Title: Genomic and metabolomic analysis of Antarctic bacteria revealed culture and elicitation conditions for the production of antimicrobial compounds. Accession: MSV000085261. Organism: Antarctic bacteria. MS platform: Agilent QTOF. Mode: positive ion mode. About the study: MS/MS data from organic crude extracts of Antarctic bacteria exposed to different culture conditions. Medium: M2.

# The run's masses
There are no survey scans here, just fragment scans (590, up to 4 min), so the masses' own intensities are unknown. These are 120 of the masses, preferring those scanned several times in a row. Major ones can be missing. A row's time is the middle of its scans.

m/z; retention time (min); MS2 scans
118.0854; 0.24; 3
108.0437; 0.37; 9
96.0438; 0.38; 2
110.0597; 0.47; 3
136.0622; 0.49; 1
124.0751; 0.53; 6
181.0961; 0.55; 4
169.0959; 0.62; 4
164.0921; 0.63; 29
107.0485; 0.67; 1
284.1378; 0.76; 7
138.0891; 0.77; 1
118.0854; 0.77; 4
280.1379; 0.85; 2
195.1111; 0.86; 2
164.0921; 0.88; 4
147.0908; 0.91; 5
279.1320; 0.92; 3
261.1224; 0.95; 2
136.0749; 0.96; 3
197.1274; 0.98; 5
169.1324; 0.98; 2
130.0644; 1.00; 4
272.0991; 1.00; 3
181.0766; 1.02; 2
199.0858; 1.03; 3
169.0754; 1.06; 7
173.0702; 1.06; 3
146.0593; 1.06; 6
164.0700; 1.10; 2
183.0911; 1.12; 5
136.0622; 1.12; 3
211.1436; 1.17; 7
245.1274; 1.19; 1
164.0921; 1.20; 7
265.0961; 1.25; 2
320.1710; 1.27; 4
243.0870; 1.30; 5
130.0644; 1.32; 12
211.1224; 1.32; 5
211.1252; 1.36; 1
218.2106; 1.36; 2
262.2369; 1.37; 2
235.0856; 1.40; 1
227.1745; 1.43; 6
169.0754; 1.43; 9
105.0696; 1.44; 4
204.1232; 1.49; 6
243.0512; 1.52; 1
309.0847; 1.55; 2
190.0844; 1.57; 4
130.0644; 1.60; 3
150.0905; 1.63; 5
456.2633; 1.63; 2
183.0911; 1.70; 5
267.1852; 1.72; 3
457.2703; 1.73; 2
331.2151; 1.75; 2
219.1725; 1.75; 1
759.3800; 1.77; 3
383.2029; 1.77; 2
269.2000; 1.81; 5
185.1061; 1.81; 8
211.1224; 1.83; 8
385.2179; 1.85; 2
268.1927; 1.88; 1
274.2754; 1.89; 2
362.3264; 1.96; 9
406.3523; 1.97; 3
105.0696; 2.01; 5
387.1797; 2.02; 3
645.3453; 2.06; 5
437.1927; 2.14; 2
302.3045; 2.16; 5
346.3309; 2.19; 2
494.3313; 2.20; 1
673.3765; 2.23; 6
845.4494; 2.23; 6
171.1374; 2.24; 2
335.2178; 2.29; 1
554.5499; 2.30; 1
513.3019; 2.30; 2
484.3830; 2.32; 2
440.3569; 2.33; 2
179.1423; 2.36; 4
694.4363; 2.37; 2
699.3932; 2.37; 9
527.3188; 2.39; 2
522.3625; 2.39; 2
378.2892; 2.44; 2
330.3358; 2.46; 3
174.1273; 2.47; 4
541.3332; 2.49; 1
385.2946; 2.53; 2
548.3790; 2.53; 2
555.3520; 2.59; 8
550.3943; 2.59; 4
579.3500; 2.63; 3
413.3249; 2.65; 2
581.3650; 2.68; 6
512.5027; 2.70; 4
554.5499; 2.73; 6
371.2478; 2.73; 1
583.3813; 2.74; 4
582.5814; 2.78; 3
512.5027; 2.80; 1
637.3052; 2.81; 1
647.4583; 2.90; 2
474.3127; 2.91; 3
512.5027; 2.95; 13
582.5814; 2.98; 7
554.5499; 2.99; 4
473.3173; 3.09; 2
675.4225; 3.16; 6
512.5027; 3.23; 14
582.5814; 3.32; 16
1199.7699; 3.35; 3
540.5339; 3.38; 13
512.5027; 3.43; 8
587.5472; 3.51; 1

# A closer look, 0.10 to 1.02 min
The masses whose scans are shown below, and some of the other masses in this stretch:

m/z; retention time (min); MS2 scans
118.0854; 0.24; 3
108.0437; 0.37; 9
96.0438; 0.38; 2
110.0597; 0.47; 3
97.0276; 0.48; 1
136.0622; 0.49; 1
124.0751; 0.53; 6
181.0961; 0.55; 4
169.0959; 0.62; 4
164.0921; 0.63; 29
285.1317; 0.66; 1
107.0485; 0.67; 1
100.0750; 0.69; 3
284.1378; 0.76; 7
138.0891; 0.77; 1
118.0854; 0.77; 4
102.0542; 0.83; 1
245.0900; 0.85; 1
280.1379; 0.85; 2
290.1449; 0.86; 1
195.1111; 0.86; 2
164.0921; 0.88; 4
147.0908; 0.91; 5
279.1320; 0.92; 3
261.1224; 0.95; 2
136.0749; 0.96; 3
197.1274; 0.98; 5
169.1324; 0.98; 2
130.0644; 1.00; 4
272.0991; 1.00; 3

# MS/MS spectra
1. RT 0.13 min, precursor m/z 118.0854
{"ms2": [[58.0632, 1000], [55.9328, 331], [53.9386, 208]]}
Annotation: The ion is C5H12NO2+. A better scan would help confirm this. Some main peaks are unassigned, so the spectrum may be mixed.

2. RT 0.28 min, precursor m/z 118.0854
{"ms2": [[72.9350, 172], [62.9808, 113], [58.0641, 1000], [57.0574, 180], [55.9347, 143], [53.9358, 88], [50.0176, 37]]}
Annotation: The ion is C5H12NO2+. A better scan would help confirm this. (p = 0.97).
Peak assignments:
  m/z 58.0641 C3H8N+ loss of C2H4O2

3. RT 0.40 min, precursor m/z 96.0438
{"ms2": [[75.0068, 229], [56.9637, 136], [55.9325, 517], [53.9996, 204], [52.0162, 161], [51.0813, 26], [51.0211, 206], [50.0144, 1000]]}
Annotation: Ion formula probably C5H6NO+. Some main peaks are unassigned, so the spectrum may be mixed.

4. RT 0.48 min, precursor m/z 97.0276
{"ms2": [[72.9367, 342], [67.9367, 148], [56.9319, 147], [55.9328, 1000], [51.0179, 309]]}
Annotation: Ion formula probably C5H5O2+. Some main peaks are unassigned, so the spectrum may be mixed.

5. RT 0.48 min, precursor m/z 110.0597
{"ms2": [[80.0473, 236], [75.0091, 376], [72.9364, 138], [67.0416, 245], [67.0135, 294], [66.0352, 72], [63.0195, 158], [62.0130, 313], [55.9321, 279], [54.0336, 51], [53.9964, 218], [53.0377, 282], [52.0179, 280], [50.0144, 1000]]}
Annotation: The ion is C6H8NO+. A better scan would help confirm this.

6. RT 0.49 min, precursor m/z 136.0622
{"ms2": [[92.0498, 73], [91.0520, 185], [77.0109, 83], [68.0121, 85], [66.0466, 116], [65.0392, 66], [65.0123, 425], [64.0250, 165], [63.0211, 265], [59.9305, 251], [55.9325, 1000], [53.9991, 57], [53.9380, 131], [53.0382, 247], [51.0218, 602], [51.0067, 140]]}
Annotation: The ion is C5H6N5+. A better scan would help confirm this. Some main peaks are unassigned, so the spectrum may be mixed.

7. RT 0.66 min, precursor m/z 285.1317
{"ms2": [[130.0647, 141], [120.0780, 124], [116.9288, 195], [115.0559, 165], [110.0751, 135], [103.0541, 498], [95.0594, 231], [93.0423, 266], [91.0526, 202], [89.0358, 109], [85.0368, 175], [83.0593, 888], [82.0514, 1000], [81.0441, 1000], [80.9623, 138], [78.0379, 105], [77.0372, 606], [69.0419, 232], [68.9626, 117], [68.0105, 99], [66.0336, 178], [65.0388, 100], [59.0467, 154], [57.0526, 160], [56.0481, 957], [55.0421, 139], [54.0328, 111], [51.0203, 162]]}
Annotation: Losses from the precursor: C8H13NO5 to 82.0514. Fragments with one fitting formula: 103.0541 C8H7+, 65.0388 C5H5+, 56.0481 C3H6N+, 54.0328 C3H4N+.

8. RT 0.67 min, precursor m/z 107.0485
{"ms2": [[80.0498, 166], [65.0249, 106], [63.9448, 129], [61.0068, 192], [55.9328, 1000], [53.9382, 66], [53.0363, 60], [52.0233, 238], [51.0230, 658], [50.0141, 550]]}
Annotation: The ion is C7H7O+. A better scan would help confirm this. Some main peaks are unassigned, so the spectrum may be mixed.

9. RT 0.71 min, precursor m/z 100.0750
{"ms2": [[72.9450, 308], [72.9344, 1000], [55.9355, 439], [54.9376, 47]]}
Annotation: Ion formula probably C5H10NO+. Some main peaks are unassigned, so the spectrum may be mixed.

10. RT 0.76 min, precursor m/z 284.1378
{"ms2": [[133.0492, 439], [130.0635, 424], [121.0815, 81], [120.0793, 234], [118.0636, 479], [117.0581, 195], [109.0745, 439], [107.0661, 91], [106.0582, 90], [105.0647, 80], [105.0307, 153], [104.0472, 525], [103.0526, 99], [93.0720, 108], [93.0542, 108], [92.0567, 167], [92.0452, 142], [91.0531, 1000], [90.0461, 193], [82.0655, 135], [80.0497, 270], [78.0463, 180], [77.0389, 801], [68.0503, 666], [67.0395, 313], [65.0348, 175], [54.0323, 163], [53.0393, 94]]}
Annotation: Ion C16H18N3O2+, likely [M+H]+ of C16H17N3O2; structure open. (p = 0.79).
Peak assignments:
  m/z 130.0635 C9H8N+
  m/z 120.0793 C8H10N+
  m/z 118.0636 C8H8N+
  m/z 109.0745 C6H9N2+
  m/z 105.0647 C3H9N2O2+
  m/z 103.0526 C8H7+
  m/z 91.0531 C7H7+
  m/z 82.0655 C5H8N+
  m/z 80.0497 C5H6N+
  m/z 77.0389 C6H5+
  m/z 68.0503 C4H6N+
  m/z 54.0323 C3H4N+
  m/z 53.0393 C4H5+

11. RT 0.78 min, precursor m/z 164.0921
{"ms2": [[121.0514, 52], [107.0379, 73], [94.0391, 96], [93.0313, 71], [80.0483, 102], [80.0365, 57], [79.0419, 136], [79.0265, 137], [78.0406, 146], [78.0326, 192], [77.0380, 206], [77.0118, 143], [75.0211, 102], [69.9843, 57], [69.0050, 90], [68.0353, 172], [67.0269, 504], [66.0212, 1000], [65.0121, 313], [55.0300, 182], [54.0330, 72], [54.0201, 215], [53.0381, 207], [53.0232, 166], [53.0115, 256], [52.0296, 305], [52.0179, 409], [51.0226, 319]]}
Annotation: Ion C7H10N5+, likely [M+H]+ of C7H9N5; structure open. (p = 0.87).
Ranked candidates for C7H9N5 [M+H]+:
  6-dimethylaminopurine, CN(C)c1ncnc2nc[nH]c12 0.25
  3-ethyl-[1,2,4]triazolo[4,3-b]pyridazin-8-amine, CCc1nnc2c(N)ccnn12 0.04
  none of these 0.71
Peak assignments:
  m/z 121.0514 C5H5N4+ loss of C2H5N
  m/z 94.0391 C4H4N3+ loss of C3H6N2
  m/z 80.0483 C5H6N+ loss of C2H4N4
  m/z 78.0326 C5H4N+ loss of C2H6N4
  m/z 77.0118 C4HN2+ loss of C3H9N3
  m/z 65.0121 C3HN2+ loss of C4H9N3
  m/z 55.0300 C2H3N2+
  m/z 54.0330 C3H4N+
  m/z 53.0381 C4H5+
  m/z 52.0179 C3H2N+
  m/z 51.0226 C4H3+

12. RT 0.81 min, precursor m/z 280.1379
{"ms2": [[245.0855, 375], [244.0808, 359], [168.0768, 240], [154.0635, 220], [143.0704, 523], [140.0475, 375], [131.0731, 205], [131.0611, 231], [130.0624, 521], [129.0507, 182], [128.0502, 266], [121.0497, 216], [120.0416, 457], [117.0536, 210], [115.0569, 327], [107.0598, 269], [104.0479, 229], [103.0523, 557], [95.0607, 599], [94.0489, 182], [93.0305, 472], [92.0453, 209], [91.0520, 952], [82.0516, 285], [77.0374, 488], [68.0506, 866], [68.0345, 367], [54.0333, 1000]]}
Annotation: Fragments with one fitting formula: 117.0536 C5H9O3+, 95.0607 C5H7N2+, 68.0506 C4H6N+, 54.0333 C3H4N+.

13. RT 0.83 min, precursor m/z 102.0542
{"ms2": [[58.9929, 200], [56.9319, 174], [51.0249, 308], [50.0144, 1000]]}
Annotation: Ion formula probably C4H8NO2+. (p = 0.64)

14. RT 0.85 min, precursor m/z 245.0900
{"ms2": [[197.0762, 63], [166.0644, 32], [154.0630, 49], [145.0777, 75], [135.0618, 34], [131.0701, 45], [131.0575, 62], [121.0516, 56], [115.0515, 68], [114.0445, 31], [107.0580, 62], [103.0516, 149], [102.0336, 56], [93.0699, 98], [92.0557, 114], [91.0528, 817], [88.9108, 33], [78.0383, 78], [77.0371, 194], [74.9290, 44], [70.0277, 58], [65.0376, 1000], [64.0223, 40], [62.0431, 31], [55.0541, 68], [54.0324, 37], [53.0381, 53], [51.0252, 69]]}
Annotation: Fragments with one fitting formula: 102.0336 C7H4N+, 93.0699 C7H9+, 70.0277 C3H4NO+, 55.0541 C4H7+. Ranked ion formulas (unconfirmed): C13H13N2O3+, score 0.28.

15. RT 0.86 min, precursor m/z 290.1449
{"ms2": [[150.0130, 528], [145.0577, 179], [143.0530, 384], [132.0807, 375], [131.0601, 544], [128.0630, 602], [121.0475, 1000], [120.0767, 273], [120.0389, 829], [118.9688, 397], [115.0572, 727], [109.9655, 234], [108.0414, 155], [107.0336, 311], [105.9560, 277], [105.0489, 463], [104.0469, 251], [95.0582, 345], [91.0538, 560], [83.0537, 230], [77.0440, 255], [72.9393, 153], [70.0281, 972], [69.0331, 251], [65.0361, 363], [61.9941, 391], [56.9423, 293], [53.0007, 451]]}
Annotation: Ion formula probably C13H21N3NaO3+. This ion alone may not settle the call. (p = 0.72).
Peak assignments:
  m/z 145.0577 C3H10N2NaO3+
  m/z 132.0807 C9H10N+
  m/z 131.0601 C8H7N2+
  m/z 104.0469 C5H7NNa+
  m/z 95.0582 C3H8N2Na+
  m/z 91.0538 C7H7+
  m/z 70.0281 C3H4NO+
  m/z 69.0331 C4H5O+

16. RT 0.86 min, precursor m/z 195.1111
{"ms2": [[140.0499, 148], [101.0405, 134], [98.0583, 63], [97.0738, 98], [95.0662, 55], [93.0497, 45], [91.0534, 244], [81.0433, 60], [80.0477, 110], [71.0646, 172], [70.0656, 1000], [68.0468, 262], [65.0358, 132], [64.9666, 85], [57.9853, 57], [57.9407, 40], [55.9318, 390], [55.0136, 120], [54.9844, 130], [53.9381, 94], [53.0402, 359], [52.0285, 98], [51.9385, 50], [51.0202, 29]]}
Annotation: The ion is C10H15N2O2+. A better scan would help confirm this. Some main peaks are unassigned, so the spectrum may be mixed.

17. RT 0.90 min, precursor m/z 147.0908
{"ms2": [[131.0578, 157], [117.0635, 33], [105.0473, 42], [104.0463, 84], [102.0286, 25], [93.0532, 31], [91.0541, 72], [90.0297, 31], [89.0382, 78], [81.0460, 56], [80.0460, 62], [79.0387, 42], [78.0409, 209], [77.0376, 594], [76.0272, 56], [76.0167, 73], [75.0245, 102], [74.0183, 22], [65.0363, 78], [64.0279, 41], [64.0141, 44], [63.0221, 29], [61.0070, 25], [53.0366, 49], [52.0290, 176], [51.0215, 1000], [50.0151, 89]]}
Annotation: [M+H]+ of C9H10N2, probably Dimethylbenzimidazole, Cc1cc2nc[nH]c2cc1C. (p = 0.72).
Ranked candidates for C9H10N2 [M+H]+:
  Dimethylbenzimidazole, Cc1cc2nc[nH]c2cc1C 0.72
  none of these 0.28
Peak assignments:
  m/z 91.0541 C7H7+ loss of C2H4N2
  m/z 89.0382 C7H5+ loss of C2H6N2
  m/z 81.0460 C4H5N2+ loss of C5H6
  m/z 77.0376 C6H5+ phenyl
  m/z 51.0215 C4H3+ loss of C5H8N2

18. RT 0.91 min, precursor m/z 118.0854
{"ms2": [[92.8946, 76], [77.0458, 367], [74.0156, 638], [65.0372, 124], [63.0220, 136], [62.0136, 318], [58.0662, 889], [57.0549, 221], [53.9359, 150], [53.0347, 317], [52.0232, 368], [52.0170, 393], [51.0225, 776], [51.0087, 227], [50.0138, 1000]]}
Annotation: Ion formula probably C5H12NO2+. (p = 0.67).
Peak assignments:
  m/z 65.0372 C5H5+ loss of 2 H2O + NH3
  m/z 58.0662 C3H8N+ loss of C2H4O2
  m/z 52.0170 C3H2N+
  m/z 51.0225 C4H3+

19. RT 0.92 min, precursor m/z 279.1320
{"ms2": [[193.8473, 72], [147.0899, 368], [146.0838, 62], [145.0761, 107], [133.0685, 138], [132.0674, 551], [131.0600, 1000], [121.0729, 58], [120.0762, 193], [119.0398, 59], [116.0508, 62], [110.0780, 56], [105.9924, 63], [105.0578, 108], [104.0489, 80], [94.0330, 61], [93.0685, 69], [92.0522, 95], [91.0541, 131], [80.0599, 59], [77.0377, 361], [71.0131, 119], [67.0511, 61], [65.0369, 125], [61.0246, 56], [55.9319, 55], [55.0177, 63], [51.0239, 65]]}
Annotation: [M+H]+ of C14H18N2O4, probably alpha-ribazole, Cc1cc2ncn(C3OC(CO)C(O)C3O)c2cc1C. (p = 0.75). Class: Nucleoside and nucleotide analogues.
Ranked candidates for C14H18N2O4 [M+H]+:
  alpha-ribazole, Cc1cc2ncn(C3OC(CO)C(O)C3O)c2cc1C 0.75
  2-(5,6-dimethylbenzimidazol-1-yl)oxane-3,4,5-triol, Cc1cc2ncn(C3OCC(O)C(O)C3O)c2cc1C 0.04
  none of these 0.21
Peak assignments:
  m/z 147.0899 C9H11N2+
  m/z 145.0761 C9H9N2+
  m/z 131.0600 C8H7N2+
  m/z 104.0489 C7H6N+
  m/z 93.0685 C7H9+
  m/z 91.0541 C7H7+
  m/z 77.0377 C6H5+ phenyl
  m/z 71.0131 C3H3O2+
  m/z 65.0369 C5H5+
  m/z 55.0177 C3H3O+
  m/z 51.0239 C4H3+

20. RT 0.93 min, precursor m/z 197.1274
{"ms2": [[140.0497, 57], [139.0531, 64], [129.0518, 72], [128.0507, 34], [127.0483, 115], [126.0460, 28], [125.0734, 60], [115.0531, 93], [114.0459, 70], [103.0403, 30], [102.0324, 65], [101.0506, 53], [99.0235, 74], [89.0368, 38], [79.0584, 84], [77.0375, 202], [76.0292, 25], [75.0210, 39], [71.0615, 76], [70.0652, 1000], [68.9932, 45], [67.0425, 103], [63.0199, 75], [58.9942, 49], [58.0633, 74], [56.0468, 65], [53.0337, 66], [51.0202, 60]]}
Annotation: Ion C10H17N2O2+, likely [M+H]+ of C10H16N2O2; structure open. (p = 0.83).
Peak assignments:
  m/z 127.0483 C5H7N2O2+ loss of C5H10
  m/z 115.0531 C9H7+
  m/z 102.0324 C7H4N+
  m/z 77.0375 C6H5+
  m/z 71.0615 C3H7N2+
  m/z 70.0652 C4H8N+
  m/z 58.0633 C3H8N+

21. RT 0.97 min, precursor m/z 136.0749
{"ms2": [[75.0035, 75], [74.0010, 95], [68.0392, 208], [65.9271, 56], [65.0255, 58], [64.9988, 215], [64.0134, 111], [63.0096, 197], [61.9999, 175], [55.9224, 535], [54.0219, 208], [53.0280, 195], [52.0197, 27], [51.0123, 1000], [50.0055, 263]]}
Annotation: Ion formula probably C8H10NO+. A better scan would help confirm this. Some main peaks are unassigned, so the spectrum may be mixed.

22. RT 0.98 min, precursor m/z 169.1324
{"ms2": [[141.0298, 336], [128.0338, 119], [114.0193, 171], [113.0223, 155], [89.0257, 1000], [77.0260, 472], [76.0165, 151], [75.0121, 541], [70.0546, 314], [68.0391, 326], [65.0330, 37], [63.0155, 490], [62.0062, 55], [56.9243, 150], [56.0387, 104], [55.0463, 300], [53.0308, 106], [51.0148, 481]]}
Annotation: Ion formula probably C9H17N2O+. This ion alone may not settle the call. Some main peaks are unassigned, so the spectrum may be mixed.

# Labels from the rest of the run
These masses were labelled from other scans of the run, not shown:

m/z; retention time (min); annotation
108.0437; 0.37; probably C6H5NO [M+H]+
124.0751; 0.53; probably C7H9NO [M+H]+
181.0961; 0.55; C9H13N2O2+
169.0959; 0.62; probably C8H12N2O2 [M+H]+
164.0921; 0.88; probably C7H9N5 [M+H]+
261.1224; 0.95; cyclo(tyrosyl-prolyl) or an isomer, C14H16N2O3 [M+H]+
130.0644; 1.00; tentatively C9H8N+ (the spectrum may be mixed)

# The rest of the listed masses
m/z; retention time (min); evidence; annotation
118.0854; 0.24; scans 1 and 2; probably C5H12NO2+ (the spectrum may be mixed)
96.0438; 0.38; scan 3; tentatively C5H6NO+ (the spectrum may be mixed)
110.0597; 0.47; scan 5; probably C6H8NO+
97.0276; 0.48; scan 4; tentatively C5H5O2+ (the spectrum may be mixed)
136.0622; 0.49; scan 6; probably C5H6N5+ (the spectrum may be mixed)
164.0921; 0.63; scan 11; probably C7H9N5 [M+H]+
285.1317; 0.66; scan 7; unlabelled
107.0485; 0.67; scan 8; probably C7H7O+ (the spectrum may be mixed)
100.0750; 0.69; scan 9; tentatively C5H10NO+ (the spectrum may be mixed)
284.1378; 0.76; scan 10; probably C16H17N3O2 [M+H]+
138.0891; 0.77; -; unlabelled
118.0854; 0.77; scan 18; tentatively C5H12NO2+
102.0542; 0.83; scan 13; tentatively C4H8NO2+
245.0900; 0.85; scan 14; unlabelled
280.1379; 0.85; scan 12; unlabelled
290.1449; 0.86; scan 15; tentatively C13H21N3NaO3+
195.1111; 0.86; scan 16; probably C10H15N2O2+ (the spectrum may be mixed)
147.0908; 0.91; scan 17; likely Dimethylbenzimidazole, C9H10N2 [M+H]+
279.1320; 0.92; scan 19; likely alpha-ribazole, C14H18N2O4 [M+H]+
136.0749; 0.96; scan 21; tentatively C8H10NO+ (the spectrum may be mixed)
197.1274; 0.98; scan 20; probably C10H16N2O2 [M+H]+
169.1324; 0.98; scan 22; tentatively C9H17N2O+ (the spectrum may be mixed)
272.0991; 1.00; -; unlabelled